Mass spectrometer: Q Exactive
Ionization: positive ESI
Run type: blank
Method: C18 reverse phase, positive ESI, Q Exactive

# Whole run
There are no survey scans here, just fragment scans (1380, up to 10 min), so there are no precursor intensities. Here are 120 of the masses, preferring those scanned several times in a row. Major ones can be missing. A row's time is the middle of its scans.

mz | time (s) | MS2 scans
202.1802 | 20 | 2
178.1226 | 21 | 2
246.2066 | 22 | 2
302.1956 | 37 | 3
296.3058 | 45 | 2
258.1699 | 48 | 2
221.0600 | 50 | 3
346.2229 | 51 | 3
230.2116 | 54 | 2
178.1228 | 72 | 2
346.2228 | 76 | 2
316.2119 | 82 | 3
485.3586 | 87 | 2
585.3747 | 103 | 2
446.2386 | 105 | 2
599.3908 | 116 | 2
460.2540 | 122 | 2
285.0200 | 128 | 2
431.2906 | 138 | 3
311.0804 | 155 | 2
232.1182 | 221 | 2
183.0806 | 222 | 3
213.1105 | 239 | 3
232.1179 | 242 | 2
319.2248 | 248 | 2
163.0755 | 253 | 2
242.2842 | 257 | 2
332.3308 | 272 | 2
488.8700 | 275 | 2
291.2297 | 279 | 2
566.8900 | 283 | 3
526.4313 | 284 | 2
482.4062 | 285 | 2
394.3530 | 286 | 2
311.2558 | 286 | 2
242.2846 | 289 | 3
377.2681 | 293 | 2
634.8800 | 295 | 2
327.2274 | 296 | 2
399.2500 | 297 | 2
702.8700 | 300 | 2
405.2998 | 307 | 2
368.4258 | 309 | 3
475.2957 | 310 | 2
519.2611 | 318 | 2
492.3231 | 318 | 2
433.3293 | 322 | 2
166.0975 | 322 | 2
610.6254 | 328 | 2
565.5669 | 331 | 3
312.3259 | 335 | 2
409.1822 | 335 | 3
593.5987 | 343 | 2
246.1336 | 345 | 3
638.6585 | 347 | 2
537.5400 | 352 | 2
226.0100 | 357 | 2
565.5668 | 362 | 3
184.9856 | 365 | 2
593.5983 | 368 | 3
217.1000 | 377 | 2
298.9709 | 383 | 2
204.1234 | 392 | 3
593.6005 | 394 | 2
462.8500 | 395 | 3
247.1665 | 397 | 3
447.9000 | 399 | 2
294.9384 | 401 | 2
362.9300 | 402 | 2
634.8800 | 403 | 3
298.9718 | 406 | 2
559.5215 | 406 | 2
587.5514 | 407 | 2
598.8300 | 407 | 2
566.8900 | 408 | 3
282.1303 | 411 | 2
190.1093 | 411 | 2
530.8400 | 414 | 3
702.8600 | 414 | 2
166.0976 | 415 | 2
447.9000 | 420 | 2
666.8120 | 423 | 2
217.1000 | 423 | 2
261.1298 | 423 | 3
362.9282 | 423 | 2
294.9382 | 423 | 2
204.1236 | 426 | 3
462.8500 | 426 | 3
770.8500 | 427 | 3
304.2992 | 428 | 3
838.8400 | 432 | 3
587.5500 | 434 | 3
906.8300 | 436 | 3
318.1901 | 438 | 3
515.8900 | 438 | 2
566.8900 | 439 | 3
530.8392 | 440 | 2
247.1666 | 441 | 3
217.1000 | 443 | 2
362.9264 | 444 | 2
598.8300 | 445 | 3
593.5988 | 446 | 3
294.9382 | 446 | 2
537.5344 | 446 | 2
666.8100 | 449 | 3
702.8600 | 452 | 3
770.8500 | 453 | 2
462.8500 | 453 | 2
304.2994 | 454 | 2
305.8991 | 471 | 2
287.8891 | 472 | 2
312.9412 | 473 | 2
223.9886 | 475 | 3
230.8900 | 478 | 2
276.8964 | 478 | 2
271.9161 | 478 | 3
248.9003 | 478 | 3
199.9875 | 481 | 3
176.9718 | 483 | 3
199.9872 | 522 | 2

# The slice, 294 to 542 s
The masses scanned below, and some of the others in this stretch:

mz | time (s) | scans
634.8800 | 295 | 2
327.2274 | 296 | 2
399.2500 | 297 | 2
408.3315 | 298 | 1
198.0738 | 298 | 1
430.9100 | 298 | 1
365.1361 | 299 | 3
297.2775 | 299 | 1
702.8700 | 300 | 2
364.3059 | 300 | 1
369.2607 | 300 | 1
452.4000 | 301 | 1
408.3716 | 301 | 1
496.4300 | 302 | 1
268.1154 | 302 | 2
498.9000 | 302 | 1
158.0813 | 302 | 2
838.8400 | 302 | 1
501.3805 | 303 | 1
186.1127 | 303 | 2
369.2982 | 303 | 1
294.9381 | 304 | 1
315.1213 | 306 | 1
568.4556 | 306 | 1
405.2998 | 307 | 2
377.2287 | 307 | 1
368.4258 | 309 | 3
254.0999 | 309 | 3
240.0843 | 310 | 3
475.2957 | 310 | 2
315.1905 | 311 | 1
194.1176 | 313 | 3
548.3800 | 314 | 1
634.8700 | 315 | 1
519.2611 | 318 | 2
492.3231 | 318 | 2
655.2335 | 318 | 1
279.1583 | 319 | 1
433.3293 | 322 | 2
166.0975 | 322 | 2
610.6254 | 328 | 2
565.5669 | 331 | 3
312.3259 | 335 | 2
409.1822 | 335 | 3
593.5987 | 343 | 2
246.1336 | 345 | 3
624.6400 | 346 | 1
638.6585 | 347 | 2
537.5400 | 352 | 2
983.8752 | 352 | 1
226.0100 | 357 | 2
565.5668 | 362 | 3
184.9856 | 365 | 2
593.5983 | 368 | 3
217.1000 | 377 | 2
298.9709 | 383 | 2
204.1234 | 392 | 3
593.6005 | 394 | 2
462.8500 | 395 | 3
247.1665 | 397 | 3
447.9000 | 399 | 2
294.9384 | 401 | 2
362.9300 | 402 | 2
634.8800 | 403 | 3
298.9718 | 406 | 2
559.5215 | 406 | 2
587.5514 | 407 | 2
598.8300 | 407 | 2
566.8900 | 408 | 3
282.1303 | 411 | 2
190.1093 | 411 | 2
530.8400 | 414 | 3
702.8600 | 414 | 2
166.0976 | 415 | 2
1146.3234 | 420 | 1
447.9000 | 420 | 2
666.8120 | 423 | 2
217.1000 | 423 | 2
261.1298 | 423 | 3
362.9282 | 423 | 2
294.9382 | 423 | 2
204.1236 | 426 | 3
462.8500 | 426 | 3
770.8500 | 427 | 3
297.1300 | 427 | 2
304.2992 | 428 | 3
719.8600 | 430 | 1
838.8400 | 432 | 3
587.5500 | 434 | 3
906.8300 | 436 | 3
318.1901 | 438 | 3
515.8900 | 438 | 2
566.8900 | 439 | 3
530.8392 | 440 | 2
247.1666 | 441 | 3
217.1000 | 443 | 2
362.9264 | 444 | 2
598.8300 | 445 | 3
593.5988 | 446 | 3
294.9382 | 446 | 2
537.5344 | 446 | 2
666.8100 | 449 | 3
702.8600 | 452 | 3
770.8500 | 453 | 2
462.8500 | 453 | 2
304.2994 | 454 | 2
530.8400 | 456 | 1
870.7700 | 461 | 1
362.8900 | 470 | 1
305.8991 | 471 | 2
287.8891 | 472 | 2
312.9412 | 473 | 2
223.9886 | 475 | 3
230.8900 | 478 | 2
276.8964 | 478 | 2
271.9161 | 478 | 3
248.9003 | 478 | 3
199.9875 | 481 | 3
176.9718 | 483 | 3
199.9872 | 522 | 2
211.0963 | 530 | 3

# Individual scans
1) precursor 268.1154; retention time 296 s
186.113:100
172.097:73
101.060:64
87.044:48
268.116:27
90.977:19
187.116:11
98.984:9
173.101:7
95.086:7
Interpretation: By mass alone: 95.086 C7H11+, 87.044 C4H7O2+. Formula: undetermined. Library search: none.

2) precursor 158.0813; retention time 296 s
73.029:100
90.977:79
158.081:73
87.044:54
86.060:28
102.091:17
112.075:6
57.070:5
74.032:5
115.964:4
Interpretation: Best ion formula, uncertain: C7H12NO3+. (p = 0.81).
Peak formulas, by exact mass: 57.070 C4H9+ | 73.029 C3H5O2+ (loss of C4H7NO) | 86.060 C4H8NO+ (loss of C3H4O2) | 87.044 C4H7O2+ (loss of C3H5NO) | 102.091 C5H12NO+ (loss of C2O2) | 112.075 C6H10NO+ (loss of CH2O2) | 158.081 C7H12NO3+ precursor

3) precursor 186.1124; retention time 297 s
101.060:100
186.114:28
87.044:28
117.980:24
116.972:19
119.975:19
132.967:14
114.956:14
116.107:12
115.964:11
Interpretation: Best ion formula, uncertain: C9H16NO3+. (p = 0.63).
Peak formulas, by exact mass: 87.044 C4H7O2+ (loss of C5H9NO) | 101.060 C5H9O2+ (loss of C4H7NO) | 116.107 C6H14NO+ (loss of C3H2O2) | 186.114 C9H16NO3+ precursor

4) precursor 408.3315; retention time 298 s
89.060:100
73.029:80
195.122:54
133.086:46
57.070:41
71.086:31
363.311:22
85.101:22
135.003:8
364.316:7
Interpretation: [M+NH4]+ of C21H42O6; a weak lead is 2-[2-[2-(2-dodecoxyethoxy)ethoxy]ethoxy]ethyl formate, CCCCCCCCCCCCOCCOCCOCCOCCOC=O or something close to it. (p = 0.70). Likely class: Carboxylic acids and derivatives.
Peak formulas, by exact mass: 57.070 C4H9+ | 71.086 C5H11+ | 73.029 C3H5O2+ | 85.101 C6H13+ | 195.122 C8H19O5+ | 363.311 C20H43O5+ (loss of CH3NO)

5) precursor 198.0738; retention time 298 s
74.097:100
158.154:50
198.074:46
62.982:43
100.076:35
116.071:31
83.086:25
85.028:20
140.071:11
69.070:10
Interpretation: By mass alone: 116.071 C5H10NO2+, 85.028 C4H5O2+, 74.097 C4H12N+, 69.070 C5H9+. Formula: undetermined. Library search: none.

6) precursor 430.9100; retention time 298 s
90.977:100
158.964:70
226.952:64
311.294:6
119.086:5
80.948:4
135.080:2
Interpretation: Reads as salt cluster ion. (p = 0.80)

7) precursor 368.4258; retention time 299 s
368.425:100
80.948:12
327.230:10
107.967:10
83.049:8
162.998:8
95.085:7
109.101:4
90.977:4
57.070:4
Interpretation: Best ion formula, uncertain: C25H54N+.

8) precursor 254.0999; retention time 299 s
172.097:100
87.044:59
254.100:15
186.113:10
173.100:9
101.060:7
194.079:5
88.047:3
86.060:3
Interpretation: Tentatively 2-[acetyl(2-acetyloxyethyl)amino]ethyl acetate, CC(=O)OCCN(CCOC(C)=O)C(C)=O (C10H17NO5, [M+Na]+). (p = 0.65). Likely class: Carboxylic acids and derivatives.
Peak formulas, by exact mass: 87.044 C4H7O2+ | 101.060 C5H9O2+ | 172.097 C8H14NO3+ (loss of C2H3NaO2) | 186.113 C9H16NO3+ (loss of CHNaO2) | 194.079 C8H13NNaO3+ (loss of C2H4O2) | 254.100 C10H17NNaO5+ precursor
Ranked candidates for C10H17NO5 [M+Na]+: 2-[acetyl(2-acetyloxyethyl)amino]ethyl acetate, CC(=O)OCCN(CCOC(C)=O)C(C)=O (0.65) | other (0.35)

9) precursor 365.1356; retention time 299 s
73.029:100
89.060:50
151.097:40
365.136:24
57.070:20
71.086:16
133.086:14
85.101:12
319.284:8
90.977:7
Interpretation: Ion C20H22NaO5+, likely [M+Na]+ of C20H22O5; structure open. (p = 0.81). Likely class: Benzene and substituted derivatives. This ion alone may not settle the call.
Peak formulas, by exact mass: 57.070 C4H9+ | 71.086 C5H11+ | 73.029 C3H5O2+ | 85.101 C6H13+ | 151.097 C6H15O4+ | 365.136 C20H22NaO5+ precursor

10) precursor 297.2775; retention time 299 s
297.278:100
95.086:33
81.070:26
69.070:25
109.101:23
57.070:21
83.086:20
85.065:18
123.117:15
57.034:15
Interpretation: Ion C19H37O2+, likely [M+H]+ of C19H36O2; structure open. (p = 0.74).
Peak formulas, by exact mass: 57.034 C3H5O+ | 57.070 C4H9+ | 69.070 C5H9+ | 81.070 C6H9+ | 83.086 C6H11+ | 85.065 C5H9O+ | 95.086 C7H11+ | 109.101 C8H13+ | 123.117 C9H15+ | 297.278 C19H37O2+ precursor

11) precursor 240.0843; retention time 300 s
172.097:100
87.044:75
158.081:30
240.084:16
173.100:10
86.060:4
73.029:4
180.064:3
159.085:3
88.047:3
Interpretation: By mass alone: 87.044 C4H7O2+. Ranked ion formulas (unconfirmed): C9H15NNaO5+, score 0.11. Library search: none.

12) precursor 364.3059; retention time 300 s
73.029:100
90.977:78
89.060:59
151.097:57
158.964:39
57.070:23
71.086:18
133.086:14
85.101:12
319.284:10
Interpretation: [M+NH4]+ of C19H38O5; a weak lead is 2-[2-(2-dodecoxyethoxy)ethoxy]ethyl formate, CCCCCCCCCCCCOCCOCCOCCOC=O or something close to it. (p = 0.52).
Peak formulas, by exact mass: 57.070 C4H9+ | 71.086 C5H11+ | 73.029 C3H5O2+ | 85.101 C6H13+ | 151.097 C6H15O4+ | 319.284 C18H39O4+ (loss of CH3NO)

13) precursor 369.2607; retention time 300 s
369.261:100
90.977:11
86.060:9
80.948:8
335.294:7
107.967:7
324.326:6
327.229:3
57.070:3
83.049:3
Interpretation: Comes out with scan 12, and together they fit one molecule, C19H38O5, as [M+NH4]+ there and [M+Na]+ here. The ion is then C19H38NaO5+.

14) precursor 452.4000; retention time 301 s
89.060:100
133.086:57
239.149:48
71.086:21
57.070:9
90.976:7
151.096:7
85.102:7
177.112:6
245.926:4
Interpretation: By mass alone: 89.060 C4H9O2+, 85.102 C6H13+, 71.086 C5H11+, 57.070 C4H9+. Formula: undetermined. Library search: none.

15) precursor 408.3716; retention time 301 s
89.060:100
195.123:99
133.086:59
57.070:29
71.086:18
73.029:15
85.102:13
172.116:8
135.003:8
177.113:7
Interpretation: By mass alone: 89.060 C4H9O2+, 85.102 C6H13+, 73.029 C3H5O2+, 71.086 C5H11+, 57.070 C4H9+. Formula: undetermined. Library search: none.

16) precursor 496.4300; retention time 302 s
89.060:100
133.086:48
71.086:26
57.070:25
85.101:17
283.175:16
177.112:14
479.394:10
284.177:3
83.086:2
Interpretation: By mass alone: 89.060 C4H9O2+, 85.101 C6H13+, 71.086 C5H11+, 57.070 C4H9+. Formula: undetermined. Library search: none.

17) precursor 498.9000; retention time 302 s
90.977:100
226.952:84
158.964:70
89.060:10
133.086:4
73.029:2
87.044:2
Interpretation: Reads as salt cluster ion. (p = 0.96)

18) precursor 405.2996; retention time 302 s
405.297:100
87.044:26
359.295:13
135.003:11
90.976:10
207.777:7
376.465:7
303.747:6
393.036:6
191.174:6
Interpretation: Mass differences fit CH2O2 to 359.295. By mass alone: 87.044 C4H7O2+. Formula: undetermined. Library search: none.

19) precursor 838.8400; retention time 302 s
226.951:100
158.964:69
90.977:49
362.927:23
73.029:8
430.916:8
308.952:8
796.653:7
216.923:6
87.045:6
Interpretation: By mass alone: 87.045 C4H7O2+, 73.029 C3H5O2+. Formula: undetermined. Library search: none.

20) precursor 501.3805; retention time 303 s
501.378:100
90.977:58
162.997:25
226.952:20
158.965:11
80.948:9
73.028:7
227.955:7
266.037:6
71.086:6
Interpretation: Best ion formula, uncertain: C28H53O7+. A better scan would help confirm this. Much of the strong signal is not assigned to this ion.

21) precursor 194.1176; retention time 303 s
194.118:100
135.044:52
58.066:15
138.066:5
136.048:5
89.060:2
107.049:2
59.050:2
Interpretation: [M]+ of C11H16NO2; a weak lead is (4-carboxyphenyl)methyl-trimethylazanium, C[N+](C)(C)Cc1ccc(C(=O)O)cc1 or something close to it. (p = 0.52).
Peak formulas, by exact mass: 58.066 C3H8N+ | 135.044 C8H7O2+ (loss of C3H9N) | 194.118 C11H16NO2+ precursor
Ranked candidates for C11H16NO2 [M]+: (4-carboxyphenyl)methyl-trimethylazanium, C[N+](C)(C)Cc1ccc(C(=O)O)cc1 (0.39) | (3-carboxyphenyl)methyl-trimethylazanium, C[N+](C)(C)Cc1cccc(C(=O)O)c1 (0.06) | other (0.55)

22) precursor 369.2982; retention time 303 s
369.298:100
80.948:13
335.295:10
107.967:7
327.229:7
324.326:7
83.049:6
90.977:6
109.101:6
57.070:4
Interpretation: Best ion formula, uncertain: C22H41O4+. A better scan would help confirm this.

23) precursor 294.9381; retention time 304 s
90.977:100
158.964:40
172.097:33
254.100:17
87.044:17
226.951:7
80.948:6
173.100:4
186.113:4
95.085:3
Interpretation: Reads as salt cluster ion. (p = 0.80)

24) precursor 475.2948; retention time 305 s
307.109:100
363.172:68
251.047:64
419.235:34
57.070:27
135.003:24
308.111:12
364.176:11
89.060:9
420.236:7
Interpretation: Ion C28H44O4P+, likely [M+H]+ of C28H43O4P; structure open. (p = 0.87).
Peak formulas, by exact mass: 57.070 C4H9+ | 251.047 C12H12O4P+ | 307.109 C16H20O4P+ | 363.172 C20H28O4P+ | 419.235 C24H36O4P+ (loss of C4H8)

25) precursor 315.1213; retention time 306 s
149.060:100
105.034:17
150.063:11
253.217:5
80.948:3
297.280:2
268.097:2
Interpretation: Likely Diethylene glycol dibenzoate, O=C(OCCOCCOC(=O)c1ccccc1)c1ccccc1 (C18H18O5, [M+H]+). (p = 0.83).
Peak formulas, by exact mass: 105.034 C7H5O+ benzoyl | 149.060 C9H9O2+
Ranked candidates for C18H18O5 [M+H]+: Diethylene glycol dibenzoate, O=C(OCCOCCOC(=O)c1ccccc1)c1ccccc1 (0.83) | other (0.17)

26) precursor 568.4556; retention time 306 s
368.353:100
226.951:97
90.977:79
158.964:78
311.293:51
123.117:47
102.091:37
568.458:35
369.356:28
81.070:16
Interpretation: Composition C33H62NO6+; not identified further. A better scan would help confirm this.

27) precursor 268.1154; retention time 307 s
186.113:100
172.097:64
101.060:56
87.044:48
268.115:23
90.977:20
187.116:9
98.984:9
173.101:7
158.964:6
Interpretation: Best ion formula, uncertain: C11H19NNaO5+. This ion alone may not settle the call. (p = 0.70).
Peak formulas, by exact mass: 87.044 C4H7O2+ | 101.060 C5H9O2+ | 172.097 C8H14NO3+ (loss of C3H5NaO2) | 186.113 C9H16NO3+ (loss of C2H3NaO2) | 268.115 C11H19NNaO5+ precursor

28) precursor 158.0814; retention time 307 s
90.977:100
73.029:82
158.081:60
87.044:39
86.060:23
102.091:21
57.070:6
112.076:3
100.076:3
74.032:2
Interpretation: Best ion formula, uncertain: C7H12NO3+. (p = 0.81).
Peak formulas, by exact mass: 57.070 C4H9+ | 73.029 C3H5O2+ (loss of C4H7NO) | 86.060 C4H8NO+ (loss of C3H4O2) | 87.044 C4H7O2+ (loss of C3H5NO) | 102.091 C5H12NO+ (loss of C2O2) | 158.081 C7H12NO3+ precursor

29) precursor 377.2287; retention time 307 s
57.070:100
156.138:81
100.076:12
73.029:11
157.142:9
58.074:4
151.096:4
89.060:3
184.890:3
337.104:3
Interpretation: Best ion formula, uncertain: C29H29+. Possibly formed in the source. Much of the strong signal is not assigned to this ion.

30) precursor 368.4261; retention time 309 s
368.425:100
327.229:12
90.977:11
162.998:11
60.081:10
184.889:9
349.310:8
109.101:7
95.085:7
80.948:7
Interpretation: Best ion formula, uncertain: C25H54N+. A better scan would help confirm this.

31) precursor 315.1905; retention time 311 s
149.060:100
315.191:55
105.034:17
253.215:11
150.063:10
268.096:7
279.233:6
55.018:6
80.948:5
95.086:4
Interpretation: By mass alone: 55.018 C3H3O+. Ranked ion formulas (unconfirmed): C15H27N2O5+, score 0.11. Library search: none.

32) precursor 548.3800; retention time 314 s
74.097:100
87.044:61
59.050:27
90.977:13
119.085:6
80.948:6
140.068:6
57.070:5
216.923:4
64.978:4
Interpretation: By mass alone: 119.085 C9H11+, 87.044 C4H7O2+, 74.097 C4H12N+, 59.050 C3H7O+, 57.070 C4H9+. Formula: undetermined. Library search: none.

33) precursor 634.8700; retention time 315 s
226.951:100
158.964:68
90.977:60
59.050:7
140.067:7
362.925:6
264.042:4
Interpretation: Reads as inorganic or metal-containing ion. (p = 0.80)

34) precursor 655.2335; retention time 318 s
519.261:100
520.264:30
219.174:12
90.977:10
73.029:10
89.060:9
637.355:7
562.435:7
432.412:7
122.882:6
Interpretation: By mass alone: 89.060 C4H9O2+, 73.029 C3H5O2+. Ranked ion formulas (unconfirmed): C32H40NaO13+, score 0.09. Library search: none.

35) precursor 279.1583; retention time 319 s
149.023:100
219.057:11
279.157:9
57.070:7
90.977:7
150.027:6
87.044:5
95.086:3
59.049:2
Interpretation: [M+H]+ of C16H22O4; probably Dibutyl phthalate, CCCCOC(=O)c1ccccc1C(=O)OCCCC or a near isomer. (p = 0.80). Likely class: Benzene and substituted derivatives.
Peak formulas, by exact mass: 57.070 C4H9+ | 87.044 C4H7O2+ | 149.023 C8H5O3+ | 279.157 C16H23O4+ precursor

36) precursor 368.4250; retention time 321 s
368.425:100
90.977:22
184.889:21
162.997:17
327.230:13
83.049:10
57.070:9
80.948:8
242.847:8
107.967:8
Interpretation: By mass alone: 57.070 C4H9+. Formula: undetermined. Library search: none.

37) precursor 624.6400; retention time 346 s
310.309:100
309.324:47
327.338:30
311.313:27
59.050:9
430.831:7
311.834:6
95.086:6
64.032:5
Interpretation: By mass alone: 95.086 C7H11+, 59.050 C3H7O+. Formula: undetermined. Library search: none.

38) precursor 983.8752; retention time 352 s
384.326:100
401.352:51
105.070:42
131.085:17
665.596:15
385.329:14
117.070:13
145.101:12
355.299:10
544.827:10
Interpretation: By mass alone: 145.101 C11H13+, 131.085 C10H11+, 117.070 C9H9+, 105.070 C8H9+. Formula: undetermined. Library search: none.

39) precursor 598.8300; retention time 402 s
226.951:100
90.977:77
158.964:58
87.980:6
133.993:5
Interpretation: Reads as inorganic or metal-containing ion. (p = 0.80)

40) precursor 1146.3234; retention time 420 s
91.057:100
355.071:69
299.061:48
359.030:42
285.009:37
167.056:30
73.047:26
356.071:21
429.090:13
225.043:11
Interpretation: Reads as siloxane background ion. (p = 0.95)

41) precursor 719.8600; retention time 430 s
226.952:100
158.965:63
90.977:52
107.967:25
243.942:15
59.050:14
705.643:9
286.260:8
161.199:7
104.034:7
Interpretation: By mass alone: 104.034 C3H6NO3+, 59.050 C3H7O+. Formula: undetermined. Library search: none.

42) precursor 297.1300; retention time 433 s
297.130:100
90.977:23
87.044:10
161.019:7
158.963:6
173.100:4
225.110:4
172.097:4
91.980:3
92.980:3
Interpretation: By mass alone: 87.044 C4H7O2+. Formula: undetermined. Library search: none.

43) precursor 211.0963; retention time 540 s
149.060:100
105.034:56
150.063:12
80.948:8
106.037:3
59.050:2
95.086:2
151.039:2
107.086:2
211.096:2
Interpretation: [M+H]+ of C11H14O4; a weak lead is 2-(2-Hydroxyethoxy)ethyl benzoate, O=C(OCCOCCO)c1ccccc1 or something close to it. (p = 0.52). Likely class: Benzene and substituted derivatives.
Peak formulas, by exact mass: 105.034 C7H5O+ | 149.060 C9H9O2+ (loss of C2H6O2) | 211.096 C11H15O4+ precursor
Ranked candidates for C11H14O4 [M+H]+: 2-(2-Hydroxyethoxy)ethyl benzoate, O=C(OCCOCCO)c1ccccc1 (0.44) | other (0.56)

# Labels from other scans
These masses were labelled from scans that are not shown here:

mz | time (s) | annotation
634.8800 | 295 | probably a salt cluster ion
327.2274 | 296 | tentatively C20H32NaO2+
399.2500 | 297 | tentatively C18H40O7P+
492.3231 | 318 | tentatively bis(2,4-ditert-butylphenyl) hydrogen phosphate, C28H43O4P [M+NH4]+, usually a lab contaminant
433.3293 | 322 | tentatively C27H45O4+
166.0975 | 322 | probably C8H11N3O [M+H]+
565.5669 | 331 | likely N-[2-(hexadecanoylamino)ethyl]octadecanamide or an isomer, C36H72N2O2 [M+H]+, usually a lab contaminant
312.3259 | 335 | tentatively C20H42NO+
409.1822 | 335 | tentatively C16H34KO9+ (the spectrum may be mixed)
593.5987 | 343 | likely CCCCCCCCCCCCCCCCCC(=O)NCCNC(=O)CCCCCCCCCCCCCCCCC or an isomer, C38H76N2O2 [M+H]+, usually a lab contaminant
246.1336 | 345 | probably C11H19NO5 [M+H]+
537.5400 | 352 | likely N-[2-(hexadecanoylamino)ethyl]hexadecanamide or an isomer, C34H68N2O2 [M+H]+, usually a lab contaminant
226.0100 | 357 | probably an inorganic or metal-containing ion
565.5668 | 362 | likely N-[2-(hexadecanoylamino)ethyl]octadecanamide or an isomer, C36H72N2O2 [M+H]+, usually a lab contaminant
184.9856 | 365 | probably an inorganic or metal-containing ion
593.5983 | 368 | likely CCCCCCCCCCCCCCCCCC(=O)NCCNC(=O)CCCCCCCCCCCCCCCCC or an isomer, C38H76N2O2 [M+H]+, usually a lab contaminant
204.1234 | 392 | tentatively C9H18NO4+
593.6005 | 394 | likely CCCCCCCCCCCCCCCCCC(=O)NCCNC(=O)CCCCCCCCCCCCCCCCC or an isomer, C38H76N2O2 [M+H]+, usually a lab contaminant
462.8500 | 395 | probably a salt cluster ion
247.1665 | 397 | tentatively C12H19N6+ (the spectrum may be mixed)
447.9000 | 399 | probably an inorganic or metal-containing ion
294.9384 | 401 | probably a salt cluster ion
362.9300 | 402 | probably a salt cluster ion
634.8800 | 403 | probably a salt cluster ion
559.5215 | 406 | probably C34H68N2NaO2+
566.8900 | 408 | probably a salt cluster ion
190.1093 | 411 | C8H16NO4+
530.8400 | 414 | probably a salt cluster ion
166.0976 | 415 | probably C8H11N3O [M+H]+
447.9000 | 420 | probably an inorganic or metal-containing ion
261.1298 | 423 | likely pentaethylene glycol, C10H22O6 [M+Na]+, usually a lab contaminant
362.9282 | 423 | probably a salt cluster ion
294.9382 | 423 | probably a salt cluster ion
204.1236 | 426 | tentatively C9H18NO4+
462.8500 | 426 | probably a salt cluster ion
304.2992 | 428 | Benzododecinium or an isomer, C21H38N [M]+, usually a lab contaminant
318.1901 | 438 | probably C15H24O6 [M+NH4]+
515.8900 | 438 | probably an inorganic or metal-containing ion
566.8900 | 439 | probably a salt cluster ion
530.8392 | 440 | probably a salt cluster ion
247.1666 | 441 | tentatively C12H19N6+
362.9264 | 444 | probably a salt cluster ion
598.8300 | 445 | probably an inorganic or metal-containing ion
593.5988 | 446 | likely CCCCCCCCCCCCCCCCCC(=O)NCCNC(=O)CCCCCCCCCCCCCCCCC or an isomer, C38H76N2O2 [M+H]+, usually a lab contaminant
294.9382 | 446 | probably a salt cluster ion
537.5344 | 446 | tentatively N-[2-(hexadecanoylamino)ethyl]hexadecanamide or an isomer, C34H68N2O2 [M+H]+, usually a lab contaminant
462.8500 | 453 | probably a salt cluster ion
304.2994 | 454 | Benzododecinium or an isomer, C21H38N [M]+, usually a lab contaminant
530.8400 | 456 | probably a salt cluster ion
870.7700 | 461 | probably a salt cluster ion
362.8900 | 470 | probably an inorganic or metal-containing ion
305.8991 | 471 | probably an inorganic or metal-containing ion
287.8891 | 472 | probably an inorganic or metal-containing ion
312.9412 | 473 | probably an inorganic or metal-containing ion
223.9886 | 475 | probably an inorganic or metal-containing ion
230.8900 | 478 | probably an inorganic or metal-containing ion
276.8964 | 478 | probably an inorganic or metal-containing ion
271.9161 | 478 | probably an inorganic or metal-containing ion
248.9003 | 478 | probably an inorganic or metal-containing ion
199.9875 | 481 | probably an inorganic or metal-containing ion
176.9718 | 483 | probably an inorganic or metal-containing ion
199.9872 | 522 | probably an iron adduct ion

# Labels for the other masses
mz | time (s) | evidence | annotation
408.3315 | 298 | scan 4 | tentatively 2-[2-[2-(2-dodecoxyethoxy)ethoxy]ethoxy]ethyl formate or an isomer, C21H42O6 [M+NH4]+, usually a lab contaminant
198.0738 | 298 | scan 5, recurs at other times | unlabelled (perhaps background, or a peak's tail)
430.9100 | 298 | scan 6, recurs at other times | probably a salt cluster ion (perhaps background, or a peak's tail)
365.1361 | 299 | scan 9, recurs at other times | probably C20H22O5 [M+Na]+ (perhaps background, or a peak's tail)
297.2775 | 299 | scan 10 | probably C19H36O2 [M+H]+
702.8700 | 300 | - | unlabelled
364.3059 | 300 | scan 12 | tentatively 2-[2-(2-dodecoxyethoxy)ethoxy]ethyl formate or an isomer, C19H38O5 [M+NH4]+, usually a lab contaminant
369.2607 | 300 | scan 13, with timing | probably [M+Na]+ of the molecule that gives 364.3059 (tentatively 2-[2-(2-dodecoxyethoxy)ethoxy]ethyl formate or an isomer), usually a lab contaminant
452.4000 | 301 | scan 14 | unlabelled
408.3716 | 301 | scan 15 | unlabelled
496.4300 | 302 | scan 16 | unlabelled
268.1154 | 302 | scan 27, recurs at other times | tentatively C11H19NNaO5+ (perhaps background, or a peak's tail)
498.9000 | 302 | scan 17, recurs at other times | probably a salt cluster ion (perhaps background, or a peak's tail)
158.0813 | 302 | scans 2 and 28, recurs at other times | tentatively C7H12NO3+ (perhaps background, or a peak's tail)
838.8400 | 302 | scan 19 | unlabelled
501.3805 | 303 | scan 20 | tentatively C28H53O7+ (the spectrum may be mixed)
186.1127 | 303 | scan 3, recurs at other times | tentatively C9H16NO3+ (perhaps background, or a peak's tail)
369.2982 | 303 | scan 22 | tentatively C22H41O4+
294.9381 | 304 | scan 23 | probably a salt cluster ion
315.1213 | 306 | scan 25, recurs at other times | likely Diethylene glycol dibenzoate, C18H18O5 [M+H]+, usually a lab contaminant (perhaps background, or a peak's tail)
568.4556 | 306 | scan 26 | probably C33H62NO6+
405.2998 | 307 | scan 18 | unlabelled
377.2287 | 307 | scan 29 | tentatively C29H29+ (the spectrum may be mixed)
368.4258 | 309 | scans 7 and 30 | tentatively C25H54N+
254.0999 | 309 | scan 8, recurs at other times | tentatively 2-[acetyl(2-acetyloxyethyl)amino]ethyl acetate, C10H17NO5 [M+Na]+, usually a lab contaminant (perhaps background, or a peak's tail)
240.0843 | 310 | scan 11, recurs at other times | unlabelled (perhaps background, or a peak's tail)
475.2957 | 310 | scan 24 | probably C28H43O4P [M+H]+
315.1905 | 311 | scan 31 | unlabelled
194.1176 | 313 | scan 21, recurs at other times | tentatively (4-carboxyphenyl)methyl-trimethylazanium or an isomer, C11H16NO2 [M]+, usually a lab contaminant (perhaps background, or a peak's tail)
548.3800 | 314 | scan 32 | unlabelled
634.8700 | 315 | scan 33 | probably an inorganic or metal-containing ion
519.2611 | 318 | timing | probably [M+2Na-H]+ of the molecule that gives 492.3231 (C28H43O4P), usually a lab contaminant
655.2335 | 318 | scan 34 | unlabelled
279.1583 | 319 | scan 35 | likely Dibutyl phthalate or an isomer, C16H22O4 [M+H]+, usually a lab contaminant
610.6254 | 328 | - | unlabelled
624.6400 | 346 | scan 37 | unlabelled
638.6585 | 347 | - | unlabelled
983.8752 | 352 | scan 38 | unlabelled
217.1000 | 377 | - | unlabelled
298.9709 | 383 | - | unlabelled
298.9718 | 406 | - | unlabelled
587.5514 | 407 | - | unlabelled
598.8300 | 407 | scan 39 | probably an inorganic or metal-containing ion
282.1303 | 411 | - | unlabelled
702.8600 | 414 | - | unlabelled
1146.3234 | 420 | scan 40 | probably a siloxane background ion
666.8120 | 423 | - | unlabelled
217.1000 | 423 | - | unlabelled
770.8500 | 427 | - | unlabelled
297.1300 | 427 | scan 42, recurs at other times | unlabelled (perhaps background, or a peak's tail)
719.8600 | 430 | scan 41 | unlabelled
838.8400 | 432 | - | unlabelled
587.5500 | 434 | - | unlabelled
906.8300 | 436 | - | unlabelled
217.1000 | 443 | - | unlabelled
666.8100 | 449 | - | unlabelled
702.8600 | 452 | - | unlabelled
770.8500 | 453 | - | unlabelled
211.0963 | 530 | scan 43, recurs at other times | tentatively 2-(2-Hydroxyethoxy)ethyl benzoate or an isomer, C11H14O4 [M+H]+, usually a lab contaminant (perhaps background, or a peak's tail)

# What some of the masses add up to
- At 300 s, 2 masses probably come from one molecule, tentatively 2-[2-(2-dodecoxyethoxy)ethoxy]ethyl formate or an isomer (C19H38O5), usually a lab contaminant: 364.3059 [M+NH4]+ and 369.2607 [M+Na]+.
- At 318 s, 2 masses probably come from one molecule, tentatively bis(2,4-ditert-butylphenyl) hydrogen phosphate (C28H43O4P), usually a lab contaminant: 492.3231 [M+NH4]+ and 519.2611 [M+2Na-H]+.